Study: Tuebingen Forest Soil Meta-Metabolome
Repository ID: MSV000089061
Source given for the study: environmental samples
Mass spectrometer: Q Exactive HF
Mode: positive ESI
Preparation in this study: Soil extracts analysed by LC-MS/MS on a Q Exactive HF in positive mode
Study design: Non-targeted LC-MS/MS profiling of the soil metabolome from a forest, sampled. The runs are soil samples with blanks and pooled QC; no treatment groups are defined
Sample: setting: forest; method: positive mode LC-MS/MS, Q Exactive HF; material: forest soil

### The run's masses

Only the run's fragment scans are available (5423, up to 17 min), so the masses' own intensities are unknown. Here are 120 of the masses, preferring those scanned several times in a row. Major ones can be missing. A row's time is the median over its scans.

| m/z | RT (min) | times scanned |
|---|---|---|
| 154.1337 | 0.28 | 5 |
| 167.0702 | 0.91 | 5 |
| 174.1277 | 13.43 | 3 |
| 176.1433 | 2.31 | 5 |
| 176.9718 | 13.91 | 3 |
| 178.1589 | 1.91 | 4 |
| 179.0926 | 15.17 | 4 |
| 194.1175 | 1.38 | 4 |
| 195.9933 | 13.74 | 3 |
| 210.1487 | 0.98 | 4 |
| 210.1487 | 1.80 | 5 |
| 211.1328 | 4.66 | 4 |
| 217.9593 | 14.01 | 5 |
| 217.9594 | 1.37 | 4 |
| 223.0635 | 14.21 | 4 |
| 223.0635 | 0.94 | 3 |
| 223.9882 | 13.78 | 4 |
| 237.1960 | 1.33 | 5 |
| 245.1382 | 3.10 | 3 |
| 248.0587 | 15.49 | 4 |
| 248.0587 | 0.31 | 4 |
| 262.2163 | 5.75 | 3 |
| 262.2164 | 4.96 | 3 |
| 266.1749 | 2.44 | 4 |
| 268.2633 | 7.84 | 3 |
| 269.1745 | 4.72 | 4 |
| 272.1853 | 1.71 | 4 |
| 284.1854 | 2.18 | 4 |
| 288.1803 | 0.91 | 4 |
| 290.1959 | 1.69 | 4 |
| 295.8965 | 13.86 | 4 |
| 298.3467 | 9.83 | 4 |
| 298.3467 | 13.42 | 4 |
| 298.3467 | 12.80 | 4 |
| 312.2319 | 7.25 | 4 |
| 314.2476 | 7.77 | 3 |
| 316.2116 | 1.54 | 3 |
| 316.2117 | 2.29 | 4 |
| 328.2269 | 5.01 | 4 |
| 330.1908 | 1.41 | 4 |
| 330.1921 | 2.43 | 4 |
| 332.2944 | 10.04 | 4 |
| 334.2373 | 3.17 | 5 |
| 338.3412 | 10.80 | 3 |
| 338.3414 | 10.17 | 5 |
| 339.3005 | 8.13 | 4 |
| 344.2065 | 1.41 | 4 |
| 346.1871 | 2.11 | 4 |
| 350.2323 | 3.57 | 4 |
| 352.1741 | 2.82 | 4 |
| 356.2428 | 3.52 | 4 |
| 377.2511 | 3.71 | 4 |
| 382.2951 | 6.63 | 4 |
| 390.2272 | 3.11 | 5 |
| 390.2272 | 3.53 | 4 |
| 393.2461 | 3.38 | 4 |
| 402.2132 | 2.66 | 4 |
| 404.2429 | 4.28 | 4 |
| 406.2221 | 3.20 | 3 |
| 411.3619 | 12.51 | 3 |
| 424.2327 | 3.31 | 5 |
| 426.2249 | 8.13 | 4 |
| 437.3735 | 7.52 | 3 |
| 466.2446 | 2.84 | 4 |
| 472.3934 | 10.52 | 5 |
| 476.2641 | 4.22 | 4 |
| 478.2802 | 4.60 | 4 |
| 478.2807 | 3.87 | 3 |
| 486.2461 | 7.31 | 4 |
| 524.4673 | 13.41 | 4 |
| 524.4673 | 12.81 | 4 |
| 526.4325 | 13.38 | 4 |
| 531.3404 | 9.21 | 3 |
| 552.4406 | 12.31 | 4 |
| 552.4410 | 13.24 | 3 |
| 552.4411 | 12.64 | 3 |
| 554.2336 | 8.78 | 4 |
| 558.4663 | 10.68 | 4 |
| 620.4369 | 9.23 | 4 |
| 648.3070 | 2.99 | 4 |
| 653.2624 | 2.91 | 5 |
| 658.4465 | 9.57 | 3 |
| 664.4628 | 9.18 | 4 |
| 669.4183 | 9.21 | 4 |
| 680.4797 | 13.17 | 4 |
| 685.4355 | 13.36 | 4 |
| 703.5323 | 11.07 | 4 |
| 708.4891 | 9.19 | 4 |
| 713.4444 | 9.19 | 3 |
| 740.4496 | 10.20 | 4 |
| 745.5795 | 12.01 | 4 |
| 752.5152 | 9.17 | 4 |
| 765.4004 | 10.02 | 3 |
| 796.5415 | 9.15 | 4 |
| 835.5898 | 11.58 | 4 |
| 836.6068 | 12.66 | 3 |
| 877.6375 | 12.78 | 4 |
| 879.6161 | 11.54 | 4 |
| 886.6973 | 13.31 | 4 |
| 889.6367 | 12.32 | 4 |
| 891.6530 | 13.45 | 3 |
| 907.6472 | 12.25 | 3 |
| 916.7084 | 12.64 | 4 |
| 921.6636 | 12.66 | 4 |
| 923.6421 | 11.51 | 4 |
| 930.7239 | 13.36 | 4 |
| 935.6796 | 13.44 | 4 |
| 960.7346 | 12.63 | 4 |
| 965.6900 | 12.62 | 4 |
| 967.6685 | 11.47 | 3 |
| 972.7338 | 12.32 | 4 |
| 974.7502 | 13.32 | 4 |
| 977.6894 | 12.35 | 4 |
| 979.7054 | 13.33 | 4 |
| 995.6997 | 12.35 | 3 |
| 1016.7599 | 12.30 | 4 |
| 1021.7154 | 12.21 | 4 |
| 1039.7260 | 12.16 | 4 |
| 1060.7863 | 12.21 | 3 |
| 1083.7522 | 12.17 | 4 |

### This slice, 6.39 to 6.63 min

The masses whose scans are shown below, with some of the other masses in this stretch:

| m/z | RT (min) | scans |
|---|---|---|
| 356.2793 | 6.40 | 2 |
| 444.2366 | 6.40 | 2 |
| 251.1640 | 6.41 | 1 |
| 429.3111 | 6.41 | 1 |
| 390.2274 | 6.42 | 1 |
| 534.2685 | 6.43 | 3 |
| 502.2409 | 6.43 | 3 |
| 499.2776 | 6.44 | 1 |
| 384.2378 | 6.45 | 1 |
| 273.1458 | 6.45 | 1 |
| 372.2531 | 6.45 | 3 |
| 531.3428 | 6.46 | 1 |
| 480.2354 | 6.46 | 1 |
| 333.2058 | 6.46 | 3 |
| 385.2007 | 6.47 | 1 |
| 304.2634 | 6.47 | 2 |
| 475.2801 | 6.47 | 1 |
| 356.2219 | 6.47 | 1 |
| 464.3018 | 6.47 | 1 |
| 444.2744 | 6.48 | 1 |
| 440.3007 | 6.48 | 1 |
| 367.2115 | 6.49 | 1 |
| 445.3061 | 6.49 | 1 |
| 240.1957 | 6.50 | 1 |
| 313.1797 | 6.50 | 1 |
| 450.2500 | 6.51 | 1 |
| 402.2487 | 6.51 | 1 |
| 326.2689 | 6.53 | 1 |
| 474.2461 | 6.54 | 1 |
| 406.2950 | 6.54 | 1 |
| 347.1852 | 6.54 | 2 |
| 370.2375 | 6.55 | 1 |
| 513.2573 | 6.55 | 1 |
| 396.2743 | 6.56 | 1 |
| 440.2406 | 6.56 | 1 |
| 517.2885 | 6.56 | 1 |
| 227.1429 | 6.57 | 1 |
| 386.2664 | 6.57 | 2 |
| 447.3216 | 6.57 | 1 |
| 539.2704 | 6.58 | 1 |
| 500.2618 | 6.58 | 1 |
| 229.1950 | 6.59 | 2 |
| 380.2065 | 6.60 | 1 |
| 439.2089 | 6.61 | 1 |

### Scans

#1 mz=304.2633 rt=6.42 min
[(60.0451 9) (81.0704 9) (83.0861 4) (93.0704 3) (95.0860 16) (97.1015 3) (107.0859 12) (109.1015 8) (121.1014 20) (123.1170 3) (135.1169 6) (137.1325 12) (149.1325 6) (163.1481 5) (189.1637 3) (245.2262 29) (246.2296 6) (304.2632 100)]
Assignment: The ion is C20H34NO+. Estimated probability 0.99.
Annotated peaks: 60.0451 = C2H6NO+; 81.0704 = C6H9+; 83.0861 = C6H11+; 93.0704 = C7H9+; 95.0860 = C7H11+; 97.1015 = C7H13+; 107.0859 = C8H11+; 109.1015 = C8H13+; 137.1325 = C10H17+; 149.1325 = C11H17+; 163.1481 = C12H19+; 189.1637 = C14H21+; 245.2262 = C18H29+ (C2H5NO lost); 304.2632 = C20H34NO+ (precursor)

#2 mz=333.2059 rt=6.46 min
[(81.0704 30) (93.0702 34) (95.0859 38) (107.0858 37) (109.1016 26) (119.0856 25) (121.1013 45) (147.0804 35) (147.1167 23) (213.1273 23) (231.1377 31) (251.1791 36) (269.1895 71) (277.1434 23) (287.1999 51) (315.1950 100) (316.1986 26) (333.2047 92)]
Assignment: Ion C20H29O4+, likely [M+H]+ of C20H28O4; structure open. Estimated probability 0.93.
Annotated peaks: 81.0704 = C6H9+; 93.0702 = C7H9+; 95.0859 = C7H11+; 107.0858 = C8H11+; 109.1016 = C8H13+; 119.0856 = C9H11+; 147.0804 = C10H11O+; 213.1273 = C15H17O+; 231.1377 = C15H19O2+; 251.1791 = C19H23+; 269.1895 = C19H25O+ (CH2O2 + H2O lost); 277.1434 = C16H21O4+ (C4H8 lost); 287.1999 = C19H27O2+ (CH2O2 lost); 315.1950 = C20H27O3+ (H2O lost); 333.2047 = C20H29O4+ (precursor)

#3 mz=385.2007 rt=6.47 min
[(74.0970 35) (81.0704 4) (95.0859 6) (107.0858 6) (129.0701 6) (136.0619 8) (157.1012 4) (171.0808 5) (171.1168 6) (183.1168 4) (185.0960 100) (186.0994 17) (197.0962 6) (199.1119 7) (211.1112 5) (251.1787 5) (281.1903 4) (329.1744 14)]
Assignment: Ion C23H29O5+, likely [M+H]+ of C23H28O5; structure open. Estimated probability 0.76.
Annotated peaks: 95.0859 = C7H11+; 107.0858 = C8H11+; 129.0701 = C10H9+; 171.0808 = C12H11O+; 183.1168 = C14H15+; 185.0960 = C13H13O+; 197.0962 = C14H13O+; 199.1119 = C14H15O+; 211.1112 = C15H15O+; 281.1903 = C20H25O+; 329.1744 = C20H25O4+ (C3H4O lost)

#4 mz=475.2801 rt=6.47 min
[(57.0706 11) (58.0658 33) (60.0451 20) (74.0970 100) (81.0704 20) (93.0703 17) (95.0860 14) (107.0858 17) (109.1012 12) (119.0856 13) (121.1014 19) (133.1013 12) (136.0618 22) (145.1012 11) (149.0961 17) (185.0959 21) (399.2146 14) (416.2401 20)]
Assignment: Ion C26H39N2O6+, likely [M+H]+ of C26H38N2O6; structure open. Estimated probability 0.75.
Annotated peaks: 57.0706 = C4H9+; 58.0658 = C3H8N+; 60.0451 = C2H6NO+; 74.0970 = C4H12N+; 81.0704 = C6H9+; 93.0703 = C7H9+; 95.0860 = C7H11+; 107.0858 = C8H11+; 109.1012 = C8H13+; 119.0856 = C9H11+; 149.0961 = C10H13O+; 185.0959 = C13H13O+
Structure candidates for C26H38N2O6 [M+H]+, most likely first: CC(=O)ON=C(C)C1C(C[N+](=O)[O-])CC2C3CC=C4CC(OC(C)=O)CCC4(C)C3CCC21C 0.38; CC(=O)C1CCC2C3CCC4=CC(=NOCC(=O)NC(CO)C(=O)O)CCC4(C)C3CCC12C 0.03; something else 0.59

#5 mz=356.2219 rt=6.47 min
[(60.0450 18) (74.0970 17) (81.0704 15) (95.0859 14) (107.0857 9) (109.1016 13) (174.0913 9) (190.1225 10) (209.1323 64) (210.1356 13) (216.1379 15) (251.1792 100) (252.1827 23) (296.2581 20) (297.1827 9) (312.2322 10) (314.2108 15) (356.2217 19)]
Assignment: The ion is C22H30NO3+. Estimated probability 0.99.
Annotated peaks: 60.0450 = C2H6NO+; 74.0970 = C4H12N+; 81.0704 = C6H9+; 95.0859 = C7H11+; 107.0857 = C8H11+; 109.1016 = C8H13+; 174.0913 = C11H12NO+; 190.1225 = C12H16NO+; 209.1323 = C16H17+; 216.1379 = C14H18NO+; 251.1792 = C19H23+; 312.2322 = C21H30NO+ (CO2 lost); 356.2217 = C22H30NO3+ (precursor)

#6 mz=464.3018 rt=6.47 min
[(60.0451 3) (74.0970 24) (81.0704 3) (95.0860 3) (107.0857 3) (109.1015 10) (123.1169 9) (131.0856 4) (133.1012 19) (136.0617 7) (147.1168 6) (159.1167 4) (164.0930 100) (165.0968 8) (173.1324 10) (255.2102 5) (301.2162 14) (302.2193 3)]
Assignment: Low-mass fragments fit 164.0930 C7H10N5+, 109.1015 C8H13+. Candidate ion formulas, none certain: C27H38N5O2+, score 0.37.

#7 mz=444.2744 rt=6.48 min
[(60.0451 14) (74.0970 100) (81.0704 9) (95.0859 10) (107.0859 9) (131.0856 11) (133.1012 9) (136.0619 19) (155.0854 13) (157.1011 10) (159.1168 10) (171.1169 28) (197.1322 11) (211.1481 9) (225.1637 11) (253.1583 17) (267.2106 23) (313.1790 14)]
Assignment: Best ion formula, uncertain: C26H38NO5+. Estimated probability 0.79.
Annotated peaks: 60.0451 = C2H6NO+; 74.0970 = C4H12N+; 81.0704 = C6H9+; 95.0859 = C7H11+; 107.0859 = C8H11+; 155.0854 = C12H11+; 197.1322 = C15H17+; 211.1481 = C16H19+; 225.1637 = C17H21+; 253.1583 = C18H21O+; 267.2106 = C20H27+

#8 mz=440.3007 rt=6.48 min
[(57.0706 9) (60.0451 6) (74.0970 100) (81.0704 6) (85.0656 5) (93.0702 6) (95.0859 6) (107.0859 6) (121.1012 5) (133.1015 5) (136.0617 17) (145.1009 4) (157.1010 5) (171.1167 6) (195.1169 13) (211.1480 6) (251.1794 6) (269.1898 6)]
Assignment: The ion is C24H42NO6+. Estimated probability 0.99.
Annotated peaks: 57.0706 = C4H9+; 81.0704 = C6H9+; 85.0656 = C5H9O+; 93.0702 = C7H9+; 95.0859 = C7H11+; 107.0859 = C8H11+; 195.1169 = C15H15+; 211.1480 = C16H19+

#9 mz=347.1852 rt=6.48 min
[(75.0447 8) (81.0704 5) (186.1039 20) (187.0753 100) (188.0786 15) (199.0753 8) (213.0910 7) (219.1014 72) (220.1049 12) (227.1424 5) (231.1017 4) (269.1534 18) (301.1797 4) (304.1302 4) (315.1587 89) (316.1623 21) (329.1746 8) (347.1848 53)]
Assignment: Ion C20H27O5+, likely [M+H]+ of C20H26O5; structure open. Estimated probability 0.93.
Annotated peaks: 75.0447 = C3H7O2+; 81.0704 = C6H9+; 186.1039 = C13H14O+•; 187.0753 = C12H11O2+; 199.0753 = C13H11O2+; 213.0910 = C14H13O2+; 219.1014 = C13H15O3+; 227.1424 = C16H19O+; 269.1534 = C18H21O2+ (C2H6O3 lost); 301.1797 = C19H25O3+ (CH2O2 lost); 315.1587 = C19H23O4+ (CH4O lost); 329.1746 = C20H25O4+ (H2O lost); 347.1848 = C20H27O5+ (precursor)
Structure candidates for C20H26O5 [M+H]+, most likely first: COC(=O)C1(C)CCCC2(C)c3cc(OC)c(C(=O)O)cc3CCC12 0.16; COC(=O)c1cc(O)cc2c1CCC1C(C)(C(=O)OC)CCCC21C 0.08; COC(=O)c1cc2c(cc1O)C1(C)CCCC(C)(C(=O)OC)C1CC2 0.07; COC(=O)c1cc2c(cc1OC)C1CCCC(C)(C(=O)OC)C1CC2 0.05; something else 0.64

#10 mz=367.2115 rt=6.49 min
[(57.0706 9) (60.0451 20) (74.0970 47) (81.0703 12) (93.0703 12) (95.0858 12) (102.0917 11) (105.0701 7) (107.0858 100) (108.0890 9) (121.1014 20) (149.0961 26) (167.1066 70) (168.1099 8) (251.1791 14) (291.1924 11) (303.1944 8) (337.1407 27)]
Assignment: Ion C20H31O6+, likely [M+H]+ of C20H30O6; structure open. Estimated probability 0.89.
Annotated peaks: 57.0706 = C4H9+; 81.0703 = C6H9+; 93.0703 = C7H9+; 95.0858 = C7H11+; 105.0701 = C8H9+; 107.0858 = C8H11+; 149.0961 = C10H13O+; 167.1066 = C10H15O2+; 251.1791 = C19H23+

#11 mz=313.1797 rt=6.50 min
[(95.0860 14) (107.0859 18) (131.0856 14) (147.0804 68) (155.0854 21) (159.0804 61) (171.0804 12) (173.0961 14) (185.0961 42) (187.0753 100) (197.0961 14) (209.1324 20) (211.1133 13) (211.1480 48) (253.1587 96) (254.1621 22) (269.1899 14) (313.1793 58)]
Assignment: The ion is C20H25O3+. Estimated probability 1.00.
Annotated peaks: 95.0860 = C7H11+; 107.0859 = C8H11+; 147.0804 = C10H11O+; 155.0854 = C12H11+; 159.0804 = C11H11O+; 171.0804 = C12H11O+; 173.0961 = C12H13O+; 185.0961 = C13H13O+; 187.0753 = C12H11O2+; 197.0961 = C14H13O+; 209.1324 = C16H17+; 211.1480 = C16H19+; 253.1587 = C18H21O+ (C2H4O2 lost); 269.1899 = C19H25O+ (CO2 lost); 313.1793 = C20H25O3+ (precursor)

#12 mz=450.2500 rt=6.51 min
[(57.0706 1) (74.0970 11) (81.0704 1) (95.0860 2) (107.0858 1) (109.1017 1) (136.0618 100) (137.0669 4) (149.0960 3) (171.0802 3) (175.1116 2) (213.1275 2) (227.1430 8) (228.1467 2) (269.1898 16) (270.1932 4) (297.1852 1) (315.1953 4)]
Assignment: No confident match or formula.

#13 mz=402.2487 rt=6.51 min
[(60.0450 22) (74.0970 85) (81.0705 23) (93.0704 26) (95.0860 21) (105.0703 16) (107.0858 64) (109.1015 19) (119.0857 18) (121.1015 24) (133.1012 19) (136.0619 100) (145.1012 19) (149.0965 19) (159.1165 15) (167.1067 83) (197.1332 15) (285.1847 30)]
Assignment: Best ion formula, uncertain: C20H36NO7+. Estimated probability 0.82.
Annotated peaks: 81.0705 = C6H9+; 93.0704 = C7H9+; 95.0860 = C7H11+; 105.0703 = C8H9+; 107.0858 = C8H11+; 109.1015 = C8H13+; 119.0857 = C9H11+; 149.0965 = C10H13O+; 167.1067 = C10H15O2+; 197.1332 = C15H17+; 285.1847 = C19H25O2+

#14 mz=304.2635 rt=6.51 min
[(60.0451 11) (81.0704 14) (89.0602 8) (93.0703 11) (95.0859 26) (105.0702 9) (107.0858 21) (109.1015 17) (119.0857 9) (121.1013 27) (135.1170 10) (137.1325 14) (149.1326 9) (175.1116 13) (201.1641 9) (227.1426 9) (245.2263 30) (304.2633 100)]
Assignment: The ion is C20H34NO+. Estimated probability 0.99.
Annotated peaks: 60.0451 = C2H6NO+; 81.0704 = C6H9+; 93.0703 = C7H9+; 95.0859 = C7H11+; 105.0702 = C8H9+; 107.0858 = C8H11+; 109.1015 = C8H13+; 119.0857 = C9H11+; 137.1325 = C10H17+; 149.1326 = C11H17+; 175.1116 = C12H15O+; 201.1641 = C15H21+; 245.2263 = C18H29+ (C2H5NO lost); 304.2633 = C20H34NO+ (precursor)

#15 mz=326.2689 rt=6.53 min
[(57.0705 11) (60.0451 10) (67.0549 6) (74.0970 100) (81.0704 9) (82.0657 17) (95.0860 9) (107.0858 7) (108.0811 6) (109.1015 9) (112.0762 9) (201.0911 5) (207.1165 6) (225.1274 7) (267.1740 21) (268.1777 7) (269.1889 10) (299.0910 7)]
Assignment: The ion is C19H36NO3+. Estimated probability 0.98.
Annotated peaks: 57.0705 = C4H9+; 60.0451 = C2H6NO+; 67.0549 = C5H7+; 74.0970 = C4H12N+; 81.0704 = C6H9+; 82.0657 = C5H8N+; 95.0860 = C7H11+; 107.0858 = C8H11+; 108.0811 = C7H10N+; 109.1015 = C8H13+; 112.0762 = C6H10NO+

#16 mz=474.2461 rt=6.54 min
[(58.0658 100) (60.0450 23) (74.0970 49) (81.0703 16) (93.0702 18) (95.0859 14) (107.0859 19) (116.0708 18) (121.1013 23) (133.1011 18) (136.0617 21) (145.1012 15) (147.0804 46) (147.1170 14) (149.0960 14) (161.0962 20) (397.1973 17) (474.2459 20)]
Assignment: Low-mass fragments fit 149.0960 C10H13O+, 116.0708 C5H10NO2+, 107.0859 C8H11+, 95.0859 C7H11+, 93.0702 C7H9+, 81.0703 C6H9+, 74.0970 C4H12N+.

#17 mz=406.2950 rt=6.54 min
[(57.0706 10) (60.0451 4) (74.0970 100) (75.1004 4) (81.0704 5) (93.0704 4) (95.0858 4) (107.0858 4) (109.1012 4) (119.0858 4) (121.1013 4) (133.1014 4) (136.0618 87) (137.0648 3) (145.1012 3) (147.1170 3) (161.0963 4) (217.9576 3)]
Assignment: Best ion formula, uncertain: C24H40NO4+. Estimated probability 0.58.
Annotated peaks: 57.0706 = C4H9+; 60.0451 = C2H6NO+; 74.0970 = C4H12N+; 81.0704 = C6H9+; 95.0858 = C7H11+; 107.0858 = C8H11+

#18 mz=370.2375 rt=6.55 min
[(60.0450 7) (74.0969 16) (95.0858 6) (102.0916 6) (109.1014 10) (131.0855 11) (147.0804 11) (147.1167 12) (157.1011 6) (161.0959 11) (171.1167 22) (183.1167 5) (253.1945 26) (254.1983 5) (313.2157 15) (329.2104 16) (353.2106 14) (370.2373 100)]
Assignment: Best ion formula, uncertain: C23H32NO3+. Estimated probability 0.79.
Annotated peaks: 60.0450 = C2H6NO+; 74.0969 = C4H12N+; 95.0858 = C7H11+; 102.0916 = C5H12NO+; 109.1014 = C8H13+; 147.0804 = C10H11O+; 161.0959 = C11H13O+; 183.1167 = C14H15+; 253.1945 = C19H25+; 313.2157 = C21H29O2+ (C2H3NO lost); 353.2106 = C23H29O3+ (NH3 lost); 370.2373 = C23H32NO3+ (precursor)

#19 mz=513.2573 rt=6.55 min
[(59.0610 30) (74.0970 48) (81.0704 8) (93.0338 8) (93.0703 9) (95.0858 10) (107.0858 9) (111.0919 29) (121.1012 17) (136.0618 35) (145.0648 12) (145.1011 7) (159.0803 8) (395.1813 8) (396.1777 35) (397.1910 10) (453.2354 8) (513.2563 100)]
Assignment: Low-mass fragments fit 159.0803 C11H11O+, 111.0919 C6H11N2+, 107.0858 C8H11+, 95.0858 C7H11+, 93.0703 C7H9+, 93.0338 C6H5O+, 81.0704 C6H9+.

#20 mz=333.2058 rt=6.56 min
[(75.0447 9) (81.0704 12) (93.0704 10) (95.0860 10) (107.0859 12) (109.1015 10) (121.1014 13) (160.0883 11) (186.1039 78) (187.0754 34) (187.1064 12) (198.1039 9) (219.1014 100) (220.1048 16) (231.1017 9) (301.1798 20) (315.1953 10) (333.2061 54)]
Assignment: The ion is C20H29O4+. Estimated probability 1.00.
Annotated peaks: 75.0447 = C3H7O2+; 81.0704 = C6H9+; 93.0704 = C7H9+; 95.0860 = C7H11+; 107.0859 = C8H11+; 109.1015 = C8H13+; 160.0883 = C11H12O+•; 186.1039 = C13H14O+•; 187.0754 = C12H11O2+; 219.1014 = C13H15O3+; 231.1017 = C14H15O3+; 301.1798 = C19H25O3+ (CH4O lost); 315.1953 = C20H27O3+ (H2O lost); 333.2061 = C20H29O4+ (precursor)

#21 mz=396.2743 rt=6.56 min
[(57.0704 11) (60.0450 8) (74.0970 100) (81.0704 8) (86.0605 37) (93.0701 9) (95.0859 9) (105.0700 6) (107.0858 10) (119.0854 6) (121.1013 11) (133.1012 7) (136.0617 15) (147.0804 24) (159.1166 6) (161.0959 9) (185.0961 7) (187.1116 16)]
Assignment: The ion is C22H38NO5+. Estimated probability 0.99.
Annotated peaks: 57.0704 = C4H9+; 81.0704 = C6H9+; 93.0701 = C7H9+; 95.0859 = C7H11+; 105.0700 = C8H9+; 107.0858 = C8H11+; 119.0854 = C9H11+; 147.0804 = C10H11O+; 161.0959 = C11H13O+; 185.0961 = C13H13O+; 187.1116 = C13H15O+

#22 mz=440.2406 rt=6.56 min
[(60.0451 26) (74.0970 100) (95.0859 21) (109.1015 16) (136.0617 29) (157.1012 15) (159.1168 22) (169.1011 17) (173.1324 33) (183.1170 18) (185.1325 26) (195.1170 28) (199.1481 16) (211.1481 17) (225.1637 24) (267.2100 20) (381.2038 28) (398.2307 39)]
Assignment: Best ion formula, uncertain: C24H35NNaO5+. This ion alone may not settle the call. Estimated probability 0.74.
Annotated peaks: 60.0451 = C2H6NO+; 74.0970 = C4H12N+; 95.0859 = C7H11+; 109.1015 = C8H13+; 169.1011 = C13H13+; 183.1170 = C14H15+; 185.1325 = C14H17+; 195.1170 = C15H15+; 199.1481 = C15H19+; 211.1481 = C16H19+; 225.1637 = C17H21+; 381.2038 = C22H30NaO4+ (C2H5NO lost); 398.2307 = C22H33NNaO4+ (C2H2O lost)

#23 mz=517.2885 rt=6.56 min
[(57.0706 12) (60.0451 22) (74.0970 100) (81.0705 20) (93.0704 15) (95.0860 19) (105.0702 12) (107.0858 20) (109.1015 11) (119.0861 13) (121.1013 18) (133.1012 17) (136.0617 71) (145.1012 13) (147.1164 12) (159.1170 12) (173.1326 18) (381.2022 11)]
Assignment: Low-mass fragments fit 119.0861 C9H11+, 109.1015 C8H13+, 107.0858 C8H11+, 105.0702 C8H9+, 95.0860 C7H11+, 93.0704 C7H9+, 74.0970 C4H12N+.

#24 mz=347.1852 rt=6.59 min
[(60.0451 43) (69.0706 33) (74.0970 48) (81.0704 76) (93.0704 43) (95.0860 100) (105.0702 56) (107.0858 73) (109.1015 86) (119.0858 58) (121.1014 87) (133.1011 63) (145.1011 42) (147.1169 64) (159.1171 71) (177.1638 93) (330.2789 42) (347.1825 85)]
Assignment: Low-mass fragments fit 119.0858 C9H11+, 109.1015 C8H13+, 107.0858 C8H11+, 105.0702 C8H9+, 95.0860 C7H11+, 93.0704 C7H9+, 81.0704 C6H9+.

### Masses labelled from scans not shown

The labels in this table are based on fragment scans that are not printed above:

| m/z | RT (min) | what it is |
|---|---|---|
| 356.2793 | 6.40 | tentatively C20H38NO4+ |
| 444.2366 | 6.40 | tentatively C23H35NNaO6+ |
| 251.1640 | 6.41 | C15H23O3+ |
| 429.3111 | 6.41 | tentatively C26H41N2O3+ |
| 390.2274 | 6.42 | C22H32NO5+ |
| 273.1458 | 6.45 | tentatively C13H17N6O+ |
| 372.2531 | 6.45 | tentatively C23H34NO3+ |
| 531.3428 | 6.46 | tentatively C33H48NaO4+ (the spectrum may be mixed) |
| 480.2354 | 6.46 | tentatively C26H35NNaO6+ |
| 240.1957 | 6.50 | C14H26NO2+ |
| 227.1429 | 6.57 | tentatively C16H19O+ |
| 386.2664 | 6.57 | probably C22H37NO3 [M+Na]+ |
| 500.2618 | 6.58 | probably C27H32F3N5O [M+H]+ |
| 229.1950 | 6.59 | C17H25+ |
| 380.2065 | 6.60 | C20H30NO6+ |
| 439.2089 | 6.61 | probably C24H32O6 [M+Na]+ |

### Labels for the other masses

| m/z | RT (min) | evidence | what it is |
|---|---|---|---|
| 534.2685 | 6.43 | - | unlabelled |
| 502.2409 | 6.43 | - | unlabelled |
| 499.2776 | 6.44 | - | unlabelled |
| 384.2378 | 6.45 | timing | probably [M+NH4]+ of the molecule that gives 367.2115 (C20H30O6) |
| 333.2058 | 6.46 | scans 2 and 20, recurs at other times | probably C20H28O4 [M+H]+ (perhaps background, or a peak's tail) |
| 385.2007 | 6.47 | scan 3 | probably C23H28O5 [M+H]+ |
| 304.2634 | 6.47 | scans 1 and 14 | C20H34NO+ |
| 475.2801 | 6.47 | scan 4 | probably C26H38N2O6 [M+H]+ |
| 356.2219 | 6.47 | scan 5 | C22H30NO3+ |
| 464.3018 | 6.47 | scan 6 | unlabelled |
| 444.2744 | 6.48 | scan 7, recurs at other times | tentatively C26H38NO5+ (perhaps background, or a peak's tail) |
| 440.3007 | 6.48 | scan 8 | C24H42NO6+ |
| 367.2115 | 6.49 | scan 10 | probably C20H30O6 [M+H]+ |
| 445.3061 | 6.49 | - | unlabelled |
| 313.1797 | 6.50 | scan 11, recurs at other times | C20H25O3+ (perhaps background, or a peak's tail) |
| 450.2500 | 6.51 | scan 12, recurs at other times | unlabelled (perhaps background, or a peak's tail) |
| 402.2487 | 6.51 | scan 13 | tentatively C20H36NO7+ |
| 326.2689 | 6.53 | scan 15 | C19H36NO3+ |
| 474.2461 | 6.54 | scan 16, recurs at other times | unlabelled (perhaps background, or a peak's tail) |
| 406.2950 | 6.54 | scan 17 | tentatively C24H40NO4+ |
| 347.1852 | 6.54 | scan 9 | probably C20H26O5 [M+H]+ |
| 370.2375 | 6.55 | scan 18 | tentatively C23H32NO3+ |
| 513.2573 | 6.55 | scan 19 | unlabelled |
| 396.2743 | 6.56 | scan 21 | C22H38NO5+ |
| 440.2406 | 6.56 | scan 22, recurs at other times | tentatively C24H35NNaO5+ (perhaps background, or a peak's tail) |
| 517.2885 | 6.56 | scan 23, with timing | probably [M+NH4]+ of the molecule that gives 500.2618 (C27H32F3N5O) |
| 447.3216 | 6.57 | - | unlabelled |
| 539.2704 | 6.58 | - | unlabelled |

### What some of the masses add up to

- At 6.49 min, 2 masses probably come from one molecule, C20H30O6: 367.2115 [M+H]+ and 384.2378 [M+NH4]+.
- At 6.58 min, 2 masses probably come from one molecule, C27H32F3N5O: 500.2618 [M+H]+ and 517.2885 [M+NH4]+.